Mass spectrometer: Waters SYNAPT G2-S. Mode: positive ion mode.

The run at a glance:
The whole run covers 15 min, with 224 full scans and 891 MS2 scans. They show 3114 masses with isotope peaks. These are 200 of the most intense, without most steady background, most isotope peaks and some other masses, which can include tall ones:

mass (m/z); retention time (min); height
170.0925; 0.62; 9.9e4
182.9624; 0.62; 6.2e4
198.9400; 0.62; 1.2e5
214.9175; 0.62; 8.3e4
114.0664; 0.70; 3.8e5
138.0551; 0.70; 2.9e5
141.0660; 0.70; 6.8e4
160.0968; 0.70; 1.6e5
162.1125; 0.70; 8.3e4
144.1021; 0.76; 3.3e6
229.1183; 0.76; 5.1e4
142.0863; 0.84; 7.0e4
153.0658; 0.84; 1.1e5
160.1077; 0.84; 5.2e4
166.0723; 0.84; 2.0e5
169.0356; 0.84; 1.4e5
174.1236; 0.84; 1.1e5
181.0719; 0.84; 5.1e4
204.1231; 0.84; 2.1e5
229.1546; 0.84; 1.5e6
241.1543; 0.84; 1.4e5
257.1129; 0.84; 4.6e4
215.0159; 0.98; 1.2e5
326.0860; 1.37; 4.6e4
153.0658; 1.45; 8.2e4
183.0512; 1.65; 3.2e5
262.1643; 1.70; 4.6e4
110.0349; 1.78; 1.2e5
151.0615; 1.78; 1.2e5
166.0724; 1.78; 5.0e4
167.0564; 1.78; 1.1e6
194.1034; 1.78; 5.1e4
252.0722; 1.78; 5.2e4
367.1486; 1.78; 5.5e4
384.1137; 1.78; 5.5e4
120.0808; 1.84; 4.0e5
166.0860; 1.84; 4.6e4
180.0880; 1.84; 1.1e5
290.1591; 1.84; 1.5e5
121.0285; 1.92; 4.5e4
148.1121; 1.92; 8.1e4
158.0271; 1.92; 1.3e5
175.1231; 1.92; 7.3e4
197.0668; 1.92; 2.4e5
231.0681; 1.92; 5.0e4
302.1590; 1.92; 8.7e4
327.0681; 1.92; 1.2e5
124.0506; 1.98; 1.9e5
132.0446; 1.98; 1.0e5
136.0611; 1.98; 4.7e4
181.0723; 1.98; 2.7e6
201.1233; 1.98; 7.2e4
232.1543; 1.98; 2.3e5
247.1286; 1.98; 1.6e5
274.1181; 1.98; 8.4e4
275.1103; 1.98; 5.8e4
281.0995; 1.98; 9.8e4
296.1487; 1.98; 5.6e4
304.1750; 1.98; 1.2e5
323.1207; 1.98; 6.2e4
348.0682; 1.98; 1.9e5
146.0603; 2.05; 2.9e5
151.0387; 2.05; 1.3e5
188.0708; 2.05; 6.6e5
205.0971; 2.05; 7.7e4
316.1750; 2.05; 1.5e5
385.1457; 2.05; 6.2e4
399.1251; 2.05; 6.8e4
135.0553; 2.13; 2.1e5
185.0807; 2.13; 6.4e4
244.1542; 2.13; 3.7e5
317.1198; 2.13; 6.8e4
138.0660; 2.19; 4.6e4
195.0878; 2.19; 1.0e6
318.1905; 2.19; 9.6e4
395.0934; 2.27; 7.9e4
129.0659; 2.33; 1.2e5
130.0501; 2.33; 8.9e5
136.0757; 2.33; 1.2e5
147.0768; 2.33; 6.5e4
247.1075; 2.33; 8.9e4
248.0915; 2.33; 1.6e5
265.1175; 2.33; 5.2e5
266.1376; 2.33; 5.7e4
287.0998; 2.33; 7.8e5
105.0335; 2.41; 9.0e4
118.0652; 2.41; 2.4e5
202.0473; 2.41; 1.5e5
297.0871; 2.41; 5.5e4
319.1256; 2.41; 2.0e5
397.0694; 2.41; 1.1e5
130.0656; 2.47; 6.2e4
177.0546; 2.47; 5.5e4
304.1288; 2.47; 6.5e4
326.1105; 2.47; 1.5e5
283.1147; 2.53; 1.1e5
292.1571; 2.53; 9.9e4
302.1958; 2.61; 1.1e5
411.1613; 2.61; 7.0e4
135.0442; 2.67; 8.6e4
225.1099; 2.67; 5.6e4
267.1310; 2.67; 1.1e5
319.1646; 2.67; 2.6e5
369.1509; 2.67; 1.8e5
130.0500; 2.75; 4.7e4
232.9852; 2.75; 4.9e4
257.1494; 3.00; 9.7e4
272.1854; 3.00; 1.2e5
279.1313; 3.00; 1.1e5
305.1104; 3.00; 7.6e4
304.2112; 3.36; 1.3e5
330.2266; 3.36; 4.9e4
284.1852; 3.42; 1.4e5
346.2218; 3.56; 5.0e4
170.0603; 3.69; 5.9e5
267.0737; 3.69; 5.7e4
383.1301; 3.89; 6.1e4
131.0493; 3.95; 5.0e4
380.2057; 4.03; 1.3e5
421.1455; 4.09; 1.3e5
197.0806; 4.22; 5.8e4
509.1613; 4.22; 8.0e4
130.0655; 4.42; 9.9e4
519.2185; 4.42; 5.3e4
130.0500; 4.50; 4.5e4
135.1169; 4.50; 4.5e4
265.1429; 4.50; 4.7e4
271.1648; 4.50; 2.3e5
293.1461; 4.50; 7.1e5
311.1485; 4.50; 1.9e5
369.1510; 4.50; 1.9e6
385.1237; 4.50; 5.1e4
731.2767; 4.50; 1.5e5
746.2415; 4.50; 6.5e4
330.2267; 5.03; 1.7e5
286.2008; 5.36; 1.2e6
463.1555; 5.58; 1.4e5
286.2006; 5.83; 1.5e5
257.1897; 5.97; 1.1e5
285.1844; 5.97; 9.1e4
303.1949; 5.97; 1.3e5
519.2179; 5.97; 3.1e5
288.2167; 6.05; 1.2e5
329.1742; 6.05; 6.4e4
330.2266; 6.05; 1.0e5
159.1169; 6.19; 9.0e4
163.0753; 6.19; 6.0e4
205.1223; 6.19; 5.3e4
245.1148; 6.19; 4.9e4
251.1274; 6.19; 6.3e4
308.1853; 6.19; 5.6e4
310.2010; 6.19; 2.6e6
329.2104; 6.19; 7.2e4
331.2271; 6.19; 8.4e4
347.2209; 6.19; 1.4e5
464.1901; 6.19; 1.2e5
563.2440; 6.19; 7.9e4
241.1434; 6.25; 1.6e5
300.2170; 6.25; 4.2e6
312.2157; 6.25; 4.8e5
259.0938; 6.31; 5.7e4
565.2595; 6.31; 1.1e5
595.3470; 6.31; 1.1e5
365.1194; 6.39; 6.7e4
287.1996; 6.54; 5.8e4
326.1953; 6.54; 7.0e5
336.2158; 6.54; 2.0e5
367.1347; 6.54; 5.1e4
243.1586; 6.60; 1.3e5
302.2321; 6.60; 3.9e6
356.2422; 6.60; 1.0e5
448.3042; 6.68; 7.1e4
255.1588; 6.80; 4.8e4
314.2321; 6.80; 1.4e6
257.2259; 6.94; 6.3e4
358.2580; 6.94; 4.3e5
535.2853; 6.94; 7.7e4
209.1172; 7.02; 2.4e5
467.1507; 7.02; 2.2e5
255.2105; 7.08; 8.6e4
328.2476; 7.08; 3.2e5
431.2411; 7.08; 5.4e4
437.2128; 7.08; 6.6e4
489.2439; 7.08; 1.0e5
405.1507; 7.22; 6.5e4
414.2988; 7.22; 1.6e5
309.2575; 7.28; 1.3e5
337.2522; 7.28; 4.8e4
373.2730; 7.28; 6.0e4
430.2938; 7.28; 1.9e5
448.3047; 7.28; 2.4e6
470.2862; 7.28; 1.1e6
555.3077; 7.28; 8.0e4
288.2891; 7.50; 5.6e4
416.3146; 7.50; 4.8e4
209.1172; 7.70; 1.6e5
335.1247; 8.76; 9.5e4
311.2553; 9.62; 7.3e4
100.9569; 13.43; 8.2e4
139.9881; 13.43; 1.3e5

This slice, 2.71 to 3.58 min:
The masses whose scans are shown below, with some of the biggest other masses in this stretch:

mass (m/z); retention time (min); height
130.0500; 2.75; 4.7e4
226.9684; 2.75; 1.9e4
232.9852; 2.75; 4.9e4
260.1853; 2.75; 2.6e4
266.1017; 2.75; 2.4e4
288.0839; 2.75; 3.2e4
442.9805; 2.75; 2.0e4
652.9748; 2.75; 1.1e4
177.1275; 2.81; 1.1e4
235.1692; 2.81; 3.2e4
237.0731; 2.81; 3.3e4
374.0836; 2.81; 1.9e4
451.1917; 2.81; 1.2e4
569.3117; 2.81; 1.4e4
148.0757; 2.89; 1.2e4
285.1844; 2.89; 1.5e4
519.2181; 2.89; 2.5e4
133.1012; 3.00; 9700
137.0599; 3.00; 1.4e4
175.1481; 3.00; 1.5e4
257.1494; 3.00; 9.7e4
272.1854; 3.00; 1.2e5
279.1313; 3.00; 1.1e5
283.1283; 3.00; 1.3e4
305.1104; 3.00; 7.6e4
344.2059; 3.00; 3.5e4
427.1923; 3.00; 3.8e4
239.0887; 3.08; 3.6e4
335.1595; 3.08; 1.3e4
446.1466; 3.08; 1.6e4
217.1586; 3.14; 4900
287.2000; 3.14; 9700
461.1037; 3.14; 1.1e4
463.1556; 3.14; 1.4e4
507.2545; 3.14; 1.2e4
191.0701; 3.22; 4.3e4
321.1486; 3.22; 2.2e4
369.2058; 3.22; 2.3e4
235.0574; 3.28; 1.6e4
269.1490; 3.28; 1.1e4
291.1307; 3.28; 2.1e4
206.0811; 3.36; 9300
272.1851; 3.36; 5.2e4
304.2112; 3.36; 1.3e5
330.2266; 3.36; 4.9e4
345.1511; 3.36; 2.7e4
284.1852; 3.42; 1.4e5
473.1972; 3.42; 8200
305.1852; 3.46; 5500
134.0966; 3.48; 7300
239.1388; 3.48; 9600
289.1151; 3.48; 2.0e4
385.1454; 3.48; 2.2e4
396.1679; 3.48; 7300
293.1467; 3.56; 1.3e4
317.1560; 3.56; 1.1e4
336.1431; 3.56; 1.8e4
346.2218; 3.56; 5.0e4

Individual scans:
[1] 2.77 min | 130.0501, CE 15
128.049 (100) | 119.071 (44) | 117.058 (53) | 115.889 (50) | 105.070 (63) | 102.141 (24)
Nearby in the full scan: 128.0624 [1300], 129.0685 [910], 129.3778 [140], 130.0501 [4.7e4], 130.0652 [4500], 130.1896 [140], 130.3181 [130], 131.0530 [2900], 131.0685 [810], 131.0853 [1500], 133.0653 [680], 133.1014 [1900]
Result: Tentative composition C5H8NO3+. A better scan would help confirm this. Much of the strong signal is not assigned to this ion.

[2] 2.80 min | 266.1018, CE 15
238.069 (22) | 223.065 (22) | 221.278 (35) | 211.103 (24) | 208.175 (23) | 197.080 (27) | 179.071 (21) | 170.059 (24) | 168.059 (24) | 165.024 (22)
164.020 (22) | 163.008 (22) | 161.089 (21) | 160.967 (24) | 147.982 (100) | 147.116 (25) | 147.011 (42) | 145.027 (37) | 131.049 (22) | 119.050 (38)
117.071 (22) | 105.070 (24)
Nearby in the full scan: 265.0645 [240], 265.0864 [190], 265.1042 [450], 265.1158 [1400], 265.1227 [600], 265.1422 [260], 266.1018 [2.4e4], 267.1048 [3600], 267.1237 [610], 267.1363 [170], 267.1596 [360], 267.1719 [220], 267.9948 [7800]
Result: Small ions: 117.071 C9H9+. No confident formula. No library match.

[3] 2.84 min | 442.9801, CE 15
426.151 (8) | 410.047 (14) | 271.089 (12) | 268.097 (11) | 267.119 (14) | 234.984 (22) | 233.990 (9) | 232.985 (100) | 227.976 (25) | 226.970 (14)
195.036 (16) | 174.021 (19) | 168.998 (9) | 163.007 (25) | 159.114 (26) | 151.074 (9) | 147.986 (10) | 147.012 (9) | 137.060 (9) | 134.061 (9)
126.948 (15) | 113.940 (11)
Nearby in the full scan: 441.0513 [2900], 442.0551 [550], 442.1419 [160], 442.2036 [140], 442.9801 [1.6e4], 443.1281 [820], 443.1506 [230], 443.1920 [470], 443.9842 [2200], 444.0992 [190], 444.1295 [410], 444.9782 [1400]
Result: Likely inorganic or metal-containing ion. A better scan would help confirm this.

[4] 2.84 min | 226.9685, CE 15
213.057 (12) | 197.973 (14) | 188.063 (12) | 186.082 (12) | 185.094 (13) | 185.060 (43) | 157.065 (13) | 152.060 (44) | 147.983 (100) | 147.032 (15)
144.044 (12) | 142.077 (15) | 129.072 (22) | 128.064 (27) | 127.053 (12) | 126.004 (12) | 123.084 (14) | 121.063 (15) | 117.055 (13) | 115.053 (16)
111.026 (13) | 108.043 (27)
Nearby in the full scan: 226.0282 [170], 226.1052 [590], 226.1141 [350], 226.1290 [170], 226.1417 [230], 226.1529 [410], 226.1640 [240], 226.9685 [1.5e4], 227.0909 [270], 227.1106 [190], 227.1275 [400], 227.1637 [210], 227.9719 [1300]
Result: No confident formula. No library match.

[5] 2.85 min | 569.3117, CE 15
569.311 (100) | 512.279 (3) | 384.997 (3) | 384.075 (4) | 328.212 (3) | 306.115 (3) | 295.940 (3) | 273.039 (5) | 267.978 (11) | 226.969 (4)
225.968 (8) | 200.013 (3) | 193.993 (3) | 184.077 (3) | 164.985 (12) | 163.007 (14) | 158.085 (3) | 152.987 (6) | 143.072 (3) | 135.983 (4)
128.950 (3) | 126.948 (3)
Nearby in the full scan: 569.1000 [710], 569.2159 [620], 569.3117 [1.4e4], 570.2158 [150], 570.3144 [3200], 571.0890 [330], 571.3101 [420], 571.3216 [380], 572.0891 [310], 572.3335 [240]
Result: Tentative composition C24H50NaO13+. Another ion of the same compound would help confirm this.

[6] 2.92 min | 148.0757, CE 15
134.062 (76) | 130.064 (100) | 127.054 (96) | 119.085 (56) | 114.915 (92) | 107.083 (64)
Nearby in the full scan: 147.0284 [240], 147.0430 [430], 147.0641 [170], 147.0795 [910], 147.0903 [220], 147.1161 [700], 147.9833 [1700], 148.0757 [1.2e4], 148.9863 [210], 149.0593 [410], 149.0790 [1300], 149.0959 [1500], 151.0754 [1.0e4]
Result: Tentative composition C9H10NO+. Much of the strong signal is not assigned to this ion.

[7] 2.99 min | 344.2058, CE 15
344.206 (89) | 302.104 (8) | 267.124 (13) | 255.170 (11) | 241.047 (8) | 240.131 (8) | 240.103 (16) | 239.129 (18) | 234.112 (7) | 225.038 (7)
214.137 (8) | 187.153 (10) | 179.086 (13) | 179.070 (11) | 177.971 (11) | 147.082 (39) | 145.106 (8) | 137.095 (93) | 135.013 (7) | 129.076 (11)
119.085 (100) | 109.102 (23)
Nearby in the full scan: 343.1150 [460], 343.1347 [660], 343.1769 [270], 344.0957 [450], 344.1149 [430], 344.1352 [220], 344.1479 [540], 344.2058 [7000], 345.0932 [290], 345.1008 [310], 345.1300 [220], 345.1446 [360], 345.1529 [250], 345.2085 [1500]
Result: The ion is C17H30NO6+. Likely class: Fatty Acyls. A better scan would help confirm this.
Annotated peaks:
  344.206 = C17H30NO6+ (precursor)
  267.124 = C14H19O5+
  239.129 = C13H19O4+ (loss of C4H11NO2)
  179.086 = C14H11+
  179.070 = C10H11O3+
  147.082 = C10H11O+
  137.095 = C9H13O+
  119.085 = C9H11+
  109.102 = C8H13+

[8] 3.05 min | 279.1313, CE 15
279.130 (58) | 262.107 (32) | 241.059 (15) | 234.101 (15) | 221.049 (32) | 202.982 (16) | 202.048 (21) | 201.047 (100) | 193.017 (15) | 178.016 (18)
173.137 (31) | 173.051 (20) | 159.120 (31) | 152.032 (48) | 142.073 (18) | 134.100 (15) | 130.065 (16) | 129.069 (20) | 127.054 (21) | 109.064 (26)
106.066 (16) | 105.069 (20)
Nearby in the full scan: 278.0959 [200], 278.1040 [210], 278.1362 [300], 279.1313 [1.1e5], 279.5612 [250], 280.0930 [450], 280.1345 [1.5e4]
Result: The ion is C12H20N2NaO4+. A better scan would help confirm this.

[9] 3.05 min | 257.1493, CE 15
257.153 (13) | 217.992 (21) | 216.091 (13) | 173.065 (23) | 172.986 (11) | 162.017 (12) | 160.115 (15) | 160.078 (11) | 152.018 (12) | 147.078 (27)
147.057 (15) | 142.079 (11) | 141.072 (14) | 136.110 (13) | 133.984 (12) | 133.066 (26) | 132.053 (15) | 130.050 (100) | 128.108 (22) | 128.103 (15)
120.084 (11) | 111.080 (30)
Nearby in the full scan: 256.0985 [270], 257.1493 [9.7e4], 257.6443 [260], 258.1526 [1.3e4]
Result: Tentative composition C12H21N2O4+. Much of the strong signal is not assigned to this ion.

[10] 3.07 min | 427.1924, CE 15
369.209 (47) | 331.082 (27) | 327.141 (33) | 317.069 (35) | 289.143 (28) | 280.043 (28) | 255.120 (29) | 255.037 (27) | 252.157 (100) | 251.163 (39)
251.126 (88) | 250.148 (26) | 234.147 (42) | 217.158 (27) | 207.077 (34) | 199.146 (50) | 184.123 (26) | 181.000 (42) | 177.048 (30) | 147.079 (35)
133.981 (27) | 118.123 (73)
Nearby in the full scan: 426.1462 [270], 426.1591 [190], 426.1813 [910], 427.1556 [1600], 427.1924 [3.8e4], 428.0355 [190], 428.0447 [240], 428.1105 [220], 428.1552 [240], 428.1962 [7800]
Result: Mass differences fit C6H8O6 to 251.163. Small ions: 118.123 C6H16NO+. No confident formula. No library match.

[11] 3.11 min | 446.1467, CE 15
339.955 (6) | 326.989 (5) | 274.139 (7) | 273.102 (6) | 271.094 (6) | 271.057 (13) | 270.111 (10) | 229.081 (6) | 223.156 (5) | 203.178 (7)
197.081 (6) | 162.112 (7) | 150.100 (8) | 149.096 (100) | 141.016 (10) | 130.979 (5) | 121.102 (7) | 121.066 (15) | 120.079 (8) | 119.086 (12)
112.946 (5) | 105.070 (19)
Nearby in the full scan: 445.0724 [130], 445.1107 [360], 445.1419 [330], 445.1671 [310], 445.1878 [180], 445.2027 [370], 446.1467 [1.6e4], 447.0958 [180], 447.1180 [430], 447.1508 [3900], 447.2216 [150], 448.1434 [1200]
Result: Small ions: 121.102 C9H13+, 119.086 C9H11+, 105.070 C8H9+. Formula candidates: C21H25N3O6P+ 0.16. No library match.

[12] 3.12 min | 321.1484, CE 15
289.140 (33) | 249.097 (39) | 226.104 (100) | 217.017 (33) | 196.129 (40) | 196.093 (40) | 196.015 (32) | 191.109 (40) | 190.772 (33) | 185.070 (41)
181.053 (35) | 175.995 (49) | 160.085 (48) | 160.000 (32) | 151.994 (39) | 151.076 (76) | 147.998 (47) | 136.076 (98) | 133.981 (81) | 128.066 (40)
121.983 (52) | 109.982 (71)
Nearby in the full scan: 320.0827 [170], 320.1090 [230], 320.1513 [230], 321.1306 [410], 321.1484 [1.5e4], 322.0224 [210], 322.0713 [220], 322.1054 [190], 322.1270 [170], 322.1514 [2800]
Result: Formula candidates: C13H25N2O5S+ 0.13. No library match.

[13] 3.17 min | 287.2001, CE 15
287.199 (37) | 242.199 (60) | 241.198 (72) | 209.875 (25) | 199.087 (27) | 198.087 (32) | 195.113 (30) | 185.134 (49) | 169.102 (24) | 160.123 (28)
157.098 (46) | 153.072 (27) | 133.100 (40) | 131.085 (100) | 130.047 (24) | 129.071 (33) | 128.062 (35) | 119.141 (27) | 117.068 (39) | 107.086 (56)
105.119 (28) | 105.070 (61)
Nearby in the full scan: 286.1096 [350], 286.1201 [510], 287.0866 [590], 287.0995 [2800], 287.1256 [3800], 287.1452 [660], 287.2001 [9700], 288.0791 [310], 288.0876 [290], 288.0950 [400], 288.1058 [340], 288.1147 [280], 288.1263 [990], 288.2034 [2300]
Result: The ion is C19H27O2+. Much of the strong signal is not assigned to this ion. The spectrum may be mixed.

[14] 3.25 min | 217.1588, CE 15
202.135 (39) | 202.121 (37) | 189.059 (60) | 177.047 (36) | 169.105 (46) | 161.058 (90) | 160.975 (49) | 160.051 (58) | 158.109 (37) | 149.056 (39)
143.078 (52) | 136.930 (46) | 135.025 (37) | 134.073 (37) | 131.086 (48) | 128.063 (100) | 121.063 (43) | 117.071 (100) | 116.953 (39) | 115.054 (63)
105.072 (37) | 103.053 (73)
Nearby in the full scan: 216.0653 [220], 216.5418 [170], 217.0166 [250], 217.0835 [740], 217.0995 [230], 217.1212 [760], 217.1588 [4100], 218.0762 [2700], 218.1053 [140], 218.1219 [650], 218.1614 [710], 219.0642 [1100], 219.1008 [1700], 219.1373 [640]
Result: Tentative composition C15H21O+. Much of the strong signal is not assigned to this ion. The spectrum may be mixed.

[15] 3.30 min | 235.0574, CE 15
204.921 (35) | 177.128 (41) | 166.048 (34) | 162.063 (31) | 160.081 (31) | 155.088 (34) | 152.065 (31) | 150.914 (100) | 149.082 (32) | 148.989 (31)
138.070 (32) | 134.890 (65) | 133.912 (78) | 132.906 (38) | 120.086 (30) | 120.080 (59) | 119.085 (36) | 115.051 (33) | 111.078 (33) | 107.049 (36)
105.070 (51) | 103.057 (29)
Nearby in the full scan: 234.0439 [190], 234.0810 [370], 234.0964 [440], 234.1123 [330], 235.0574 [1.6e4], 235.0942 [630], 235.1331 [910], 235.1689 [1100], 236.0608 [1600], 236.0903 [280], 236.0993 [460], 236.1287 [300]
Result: Small ions: 105.070 C8H9+. No confident formula. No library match.

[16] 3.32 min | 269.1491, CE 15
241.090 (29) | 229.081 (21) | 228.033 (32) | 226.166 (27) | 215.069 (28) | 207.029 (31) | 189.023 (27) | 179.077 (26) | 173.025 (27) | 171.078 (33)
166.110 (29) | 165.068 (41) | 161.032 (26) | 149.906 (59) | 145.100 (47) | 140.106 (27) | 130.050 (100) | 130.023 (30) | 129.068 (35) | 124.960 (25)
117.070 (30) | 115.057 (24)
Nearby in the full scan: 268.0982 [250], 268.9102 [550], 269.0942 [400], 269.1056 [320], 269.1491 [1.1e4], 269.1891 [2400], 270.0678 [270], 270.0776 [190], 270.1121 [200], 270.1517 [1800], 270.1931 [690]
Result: Mass differences fit C5H7NO3 to 140.106. Small ions: 130.050 C5H8NO3+. No confident formula. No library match.

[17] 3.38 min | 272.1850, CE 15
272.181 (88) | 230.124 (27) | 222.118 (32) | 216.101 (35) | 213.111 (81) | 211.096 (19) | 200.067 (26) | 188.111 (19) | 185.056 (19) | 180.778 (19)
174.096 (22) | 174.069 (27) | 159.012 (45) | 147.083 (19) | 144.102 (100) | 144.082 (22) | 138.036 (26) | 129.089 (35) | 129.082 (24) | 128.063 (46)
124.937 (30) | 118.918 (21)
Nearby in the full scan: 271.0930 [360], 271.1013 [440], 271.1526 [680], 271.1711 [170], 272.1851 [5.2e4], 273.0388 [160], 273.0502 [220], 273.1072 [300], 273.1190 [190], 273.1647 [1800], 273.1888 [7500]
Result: Tentative composition C14H26NO4+. Much of the strong signal is not assigned to this ion.

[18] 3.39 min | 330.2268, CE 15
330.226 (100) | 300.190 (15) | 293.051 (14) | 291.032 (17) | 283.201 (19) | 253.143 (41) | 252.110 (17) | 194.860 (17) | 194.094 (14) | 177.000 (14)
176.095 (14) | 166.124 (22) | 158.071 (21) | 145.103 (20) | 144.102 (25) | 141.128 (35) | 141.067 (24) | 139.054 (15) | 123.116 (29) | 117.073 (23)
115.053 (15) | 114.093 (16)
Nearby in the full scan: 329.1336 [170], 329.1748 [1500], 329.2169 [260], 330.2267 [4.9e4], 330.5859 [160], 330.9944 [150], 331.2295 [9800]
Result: Tentative composition C17H32NO5+. A better scan would help confirm this. Much of the strong signal is not assigned to this ion.

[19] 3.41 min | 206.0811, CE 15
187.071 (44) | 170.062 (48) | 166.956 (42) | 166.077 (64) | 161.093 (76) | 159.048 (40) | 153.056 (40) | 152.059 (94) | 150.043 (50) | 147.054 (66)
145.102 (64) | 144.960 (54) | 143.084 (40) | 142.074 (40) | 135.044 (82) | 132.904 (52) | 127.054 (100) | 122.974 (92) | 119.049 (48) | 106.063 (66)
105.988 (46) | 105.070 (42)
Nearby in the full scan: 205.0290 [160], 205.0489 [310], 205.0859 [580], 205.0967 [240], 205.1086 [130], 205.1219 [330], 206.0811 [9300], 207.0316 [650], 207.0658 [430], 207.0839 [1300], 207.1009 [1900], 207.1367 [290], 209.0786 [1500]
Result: Tentative composition C11H12NO3+. Much of the strong signal is not assigned to this ion.

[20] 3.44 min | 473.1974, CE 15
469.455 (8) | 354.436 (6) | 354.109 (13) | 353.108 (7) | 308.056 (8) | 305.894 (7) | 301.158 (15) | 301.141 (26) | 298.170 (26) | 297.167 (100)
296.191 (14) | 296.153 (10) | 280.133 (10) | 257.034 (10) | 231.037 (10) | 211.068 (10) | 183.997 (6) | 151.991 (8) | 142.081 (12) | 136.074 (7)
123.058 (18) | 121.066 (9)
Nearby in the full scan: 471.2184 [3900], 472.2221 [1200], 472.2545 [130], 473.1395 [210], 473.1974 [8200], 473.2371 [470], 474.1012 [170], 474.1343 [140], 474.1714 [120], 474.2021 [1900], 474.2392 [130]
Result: Ion C20H34NaO11+, likely [M+Na]+ of C20H34O11; structure open. A better scan would help confirm this.
Annotated peaks:
  301.141 = C18H21O4+
  297.167 = C14H26NaO5+ (loss of C6H8O6)
  121.066 = C8H9O+

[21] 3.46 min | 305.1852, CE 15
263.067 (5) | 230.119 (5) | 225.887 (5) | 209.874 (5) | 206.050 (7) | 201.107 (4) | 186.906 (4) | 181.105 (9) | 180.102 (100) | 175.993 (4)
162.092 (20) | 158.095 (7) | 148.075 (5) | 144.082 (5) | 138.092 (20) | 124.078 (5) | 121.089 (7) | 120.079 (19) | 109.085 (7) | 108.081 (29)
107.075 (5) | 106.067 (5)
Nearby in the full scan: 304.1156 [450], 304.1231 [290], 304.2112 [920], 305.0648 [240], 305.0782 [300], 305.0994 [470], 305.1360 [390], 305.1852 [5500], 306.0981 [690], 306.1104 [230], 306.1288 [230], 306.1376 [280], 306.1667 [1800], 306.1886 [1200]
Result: The ion is C17H25N2O3+. A better scan would help confirm this.
Annotated peaks:
  230.119 = C14H16NO2+ (loss of C3H9NO)
  180.102 = C10H14NO2+ (loss of C7H11NO)
  162.092 = C10H12NO+ (loss of C7H13NO2)
  148.075 = C9H10NO+ (loss of C8H15NO2)
  144.082 = C10H10N+ (loss of C7H15NO3)
  138.092 = C8H12NO+ (loss of C9H13NO2)
  108.081 = C7H10N+ (loss of C10H15NO3)

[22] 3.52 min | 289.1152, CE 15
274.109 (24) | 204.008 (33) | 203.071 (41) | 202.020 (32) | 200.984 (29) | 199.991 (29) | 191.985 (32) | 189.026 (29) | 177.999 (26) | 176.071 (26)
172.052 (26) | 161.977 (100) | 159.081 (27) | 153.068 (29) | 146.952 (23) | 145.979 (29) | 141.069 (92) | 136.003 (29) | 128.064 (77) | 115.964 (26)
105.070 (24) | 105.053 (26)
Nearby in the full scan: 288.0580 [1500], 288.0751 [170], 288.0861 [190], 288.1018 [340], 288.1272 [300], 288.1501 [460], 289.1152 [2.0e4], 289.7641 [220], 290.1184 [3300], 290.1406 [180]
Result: Small ions: 105.070 C8H9+. No confident formula. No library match.

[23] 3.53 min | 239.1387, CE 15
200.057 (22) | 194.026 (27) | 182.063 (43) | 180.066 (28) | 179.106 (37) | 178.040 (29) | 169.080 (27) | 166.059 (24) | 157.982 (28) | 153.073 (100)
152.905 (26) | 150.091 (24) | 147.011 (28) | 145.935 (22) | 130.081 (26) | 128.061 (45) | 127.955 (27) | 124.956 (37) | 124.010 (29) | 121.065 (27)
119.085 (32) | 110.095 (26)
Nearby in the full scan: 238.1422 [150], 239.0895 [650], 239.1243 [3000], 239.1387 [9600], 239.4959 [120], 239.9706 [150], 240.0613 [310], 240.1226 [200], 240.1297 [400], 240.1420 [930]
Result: The ion is C12H19N2O3+. A better scan would help confirm this. Much of the strong signal is not assigned to this ion.

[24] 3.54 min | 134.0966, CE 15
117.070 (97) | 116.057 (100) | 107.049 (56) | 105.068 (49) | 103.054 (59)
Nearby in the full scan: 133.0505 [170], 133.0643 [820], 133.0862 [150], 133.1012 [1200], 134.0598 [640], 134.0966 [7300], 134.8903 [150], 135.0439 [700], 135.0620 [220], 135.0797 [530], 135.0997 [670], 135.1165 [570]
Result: The ion is C9H12N+. Much of the strong signal is not assigned to this ion.

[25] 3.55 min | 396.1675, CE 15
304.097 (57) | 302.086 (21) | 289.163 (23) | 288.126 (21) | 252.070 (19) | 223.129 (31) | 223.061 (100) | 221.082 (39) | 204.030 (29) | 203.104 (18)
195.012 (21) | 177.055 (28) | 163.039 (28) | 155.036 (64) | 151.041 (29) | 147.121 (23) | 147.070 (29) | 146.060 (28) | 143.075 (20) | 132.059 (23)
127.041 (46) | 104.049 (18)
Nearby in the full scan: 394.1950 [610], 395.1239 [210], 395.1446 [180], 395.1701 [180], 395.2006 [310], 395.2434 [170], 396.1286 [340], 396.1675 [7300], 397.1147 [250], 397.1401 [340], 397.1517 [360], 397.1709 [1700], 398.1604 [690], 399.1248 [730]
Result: Tentative composition C16H30NO8S+. A better scan would help confirm this.
Annotated peaks:
  289.163 = C14H25O6+ (loss of C2H5NO2S)
  288.126 = C13H22NO4S+ (loss of C3H8O4)
  252.070 = C8H14NO8+ (loss of C8H16S)
  204.030 = C10H6NO4+
  177.055 = C10H9O3+
  163.039 = C9H7O3+
  155.036 = C4H11O4S+
  147.121 = C8H19S+
  146.060 = C9H8NO+
  104.049 = C7H6N+

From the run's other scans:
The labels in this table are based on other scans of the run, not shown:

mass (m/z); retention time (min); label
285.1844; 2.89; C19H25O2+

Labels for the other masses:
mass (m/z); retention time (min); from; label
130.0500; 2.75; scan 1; tentatively C5H8NO3+ (the spectrum may be mixed)
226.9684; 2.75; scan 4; no label
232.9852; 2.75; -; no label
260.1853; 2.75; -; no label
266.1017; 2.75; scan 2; no label
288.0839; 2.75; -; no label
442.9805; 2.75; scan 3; probably an inorganic or metal-containing ion
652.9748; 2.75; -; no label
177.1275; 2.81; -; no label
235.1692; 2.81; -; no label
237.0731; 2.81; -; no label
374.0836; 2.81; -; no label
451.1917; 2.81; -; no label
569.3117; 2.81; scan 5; tentatively C24H50NaO13+
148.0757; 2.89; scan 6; tentatively C9H10NO+ (the spectrum may be mixed)
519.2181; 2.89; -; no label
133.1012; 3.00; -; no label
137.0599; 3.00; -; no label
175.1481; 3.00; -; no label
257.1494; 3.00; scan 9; tentatively C12H21N2O4+ (the spectrum may be mixed)
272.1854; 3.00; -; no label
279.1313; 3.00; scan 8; probably C12H20N2NaO4+
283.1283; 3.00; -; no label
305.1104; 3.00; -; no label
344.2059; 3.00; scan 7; probably C17H30NO6+
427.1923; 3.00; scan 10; no label
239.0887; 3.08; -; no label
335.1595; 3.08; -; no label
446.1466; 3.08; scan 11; no label
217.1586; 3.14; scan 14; tentatively C15H21O+ (the spectrum may be mixed)
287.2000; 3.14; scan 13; probably C19H27O2+ (the spectrum may be mixed)
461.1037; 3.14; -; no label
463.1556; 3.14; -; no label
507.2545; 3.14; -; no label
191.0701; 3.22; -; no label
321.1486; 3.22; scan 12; no label
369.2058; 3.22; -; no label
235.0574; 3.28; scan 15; no label
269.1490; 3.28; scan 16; no label
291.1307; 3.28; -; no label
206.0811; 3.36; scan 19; tentatively C11H12NO3+ (the spectrum may be mixed)
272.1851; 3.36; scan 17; tentatively C14H26NO4+ (the spectrum may be mixed)
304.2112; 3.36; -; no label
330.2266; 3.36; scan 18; tentatively C17H32NO5+ (the spectrum may be mixed)
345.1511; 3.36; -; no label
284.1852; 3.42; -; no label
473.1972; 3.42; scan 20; probably C20H34O11 [M+Na]+
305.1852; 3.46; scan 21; probably C17H25N2O3+
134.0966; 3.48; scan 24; probably C9H12N+ (the spectrum may be mixed)
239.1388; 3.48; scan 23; probably C12H19N2O3+ (the spectrum may be mixed)
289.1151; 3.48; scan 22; no label
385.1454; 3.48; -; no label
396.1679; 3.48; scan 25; tentatively C16H30NO8S+
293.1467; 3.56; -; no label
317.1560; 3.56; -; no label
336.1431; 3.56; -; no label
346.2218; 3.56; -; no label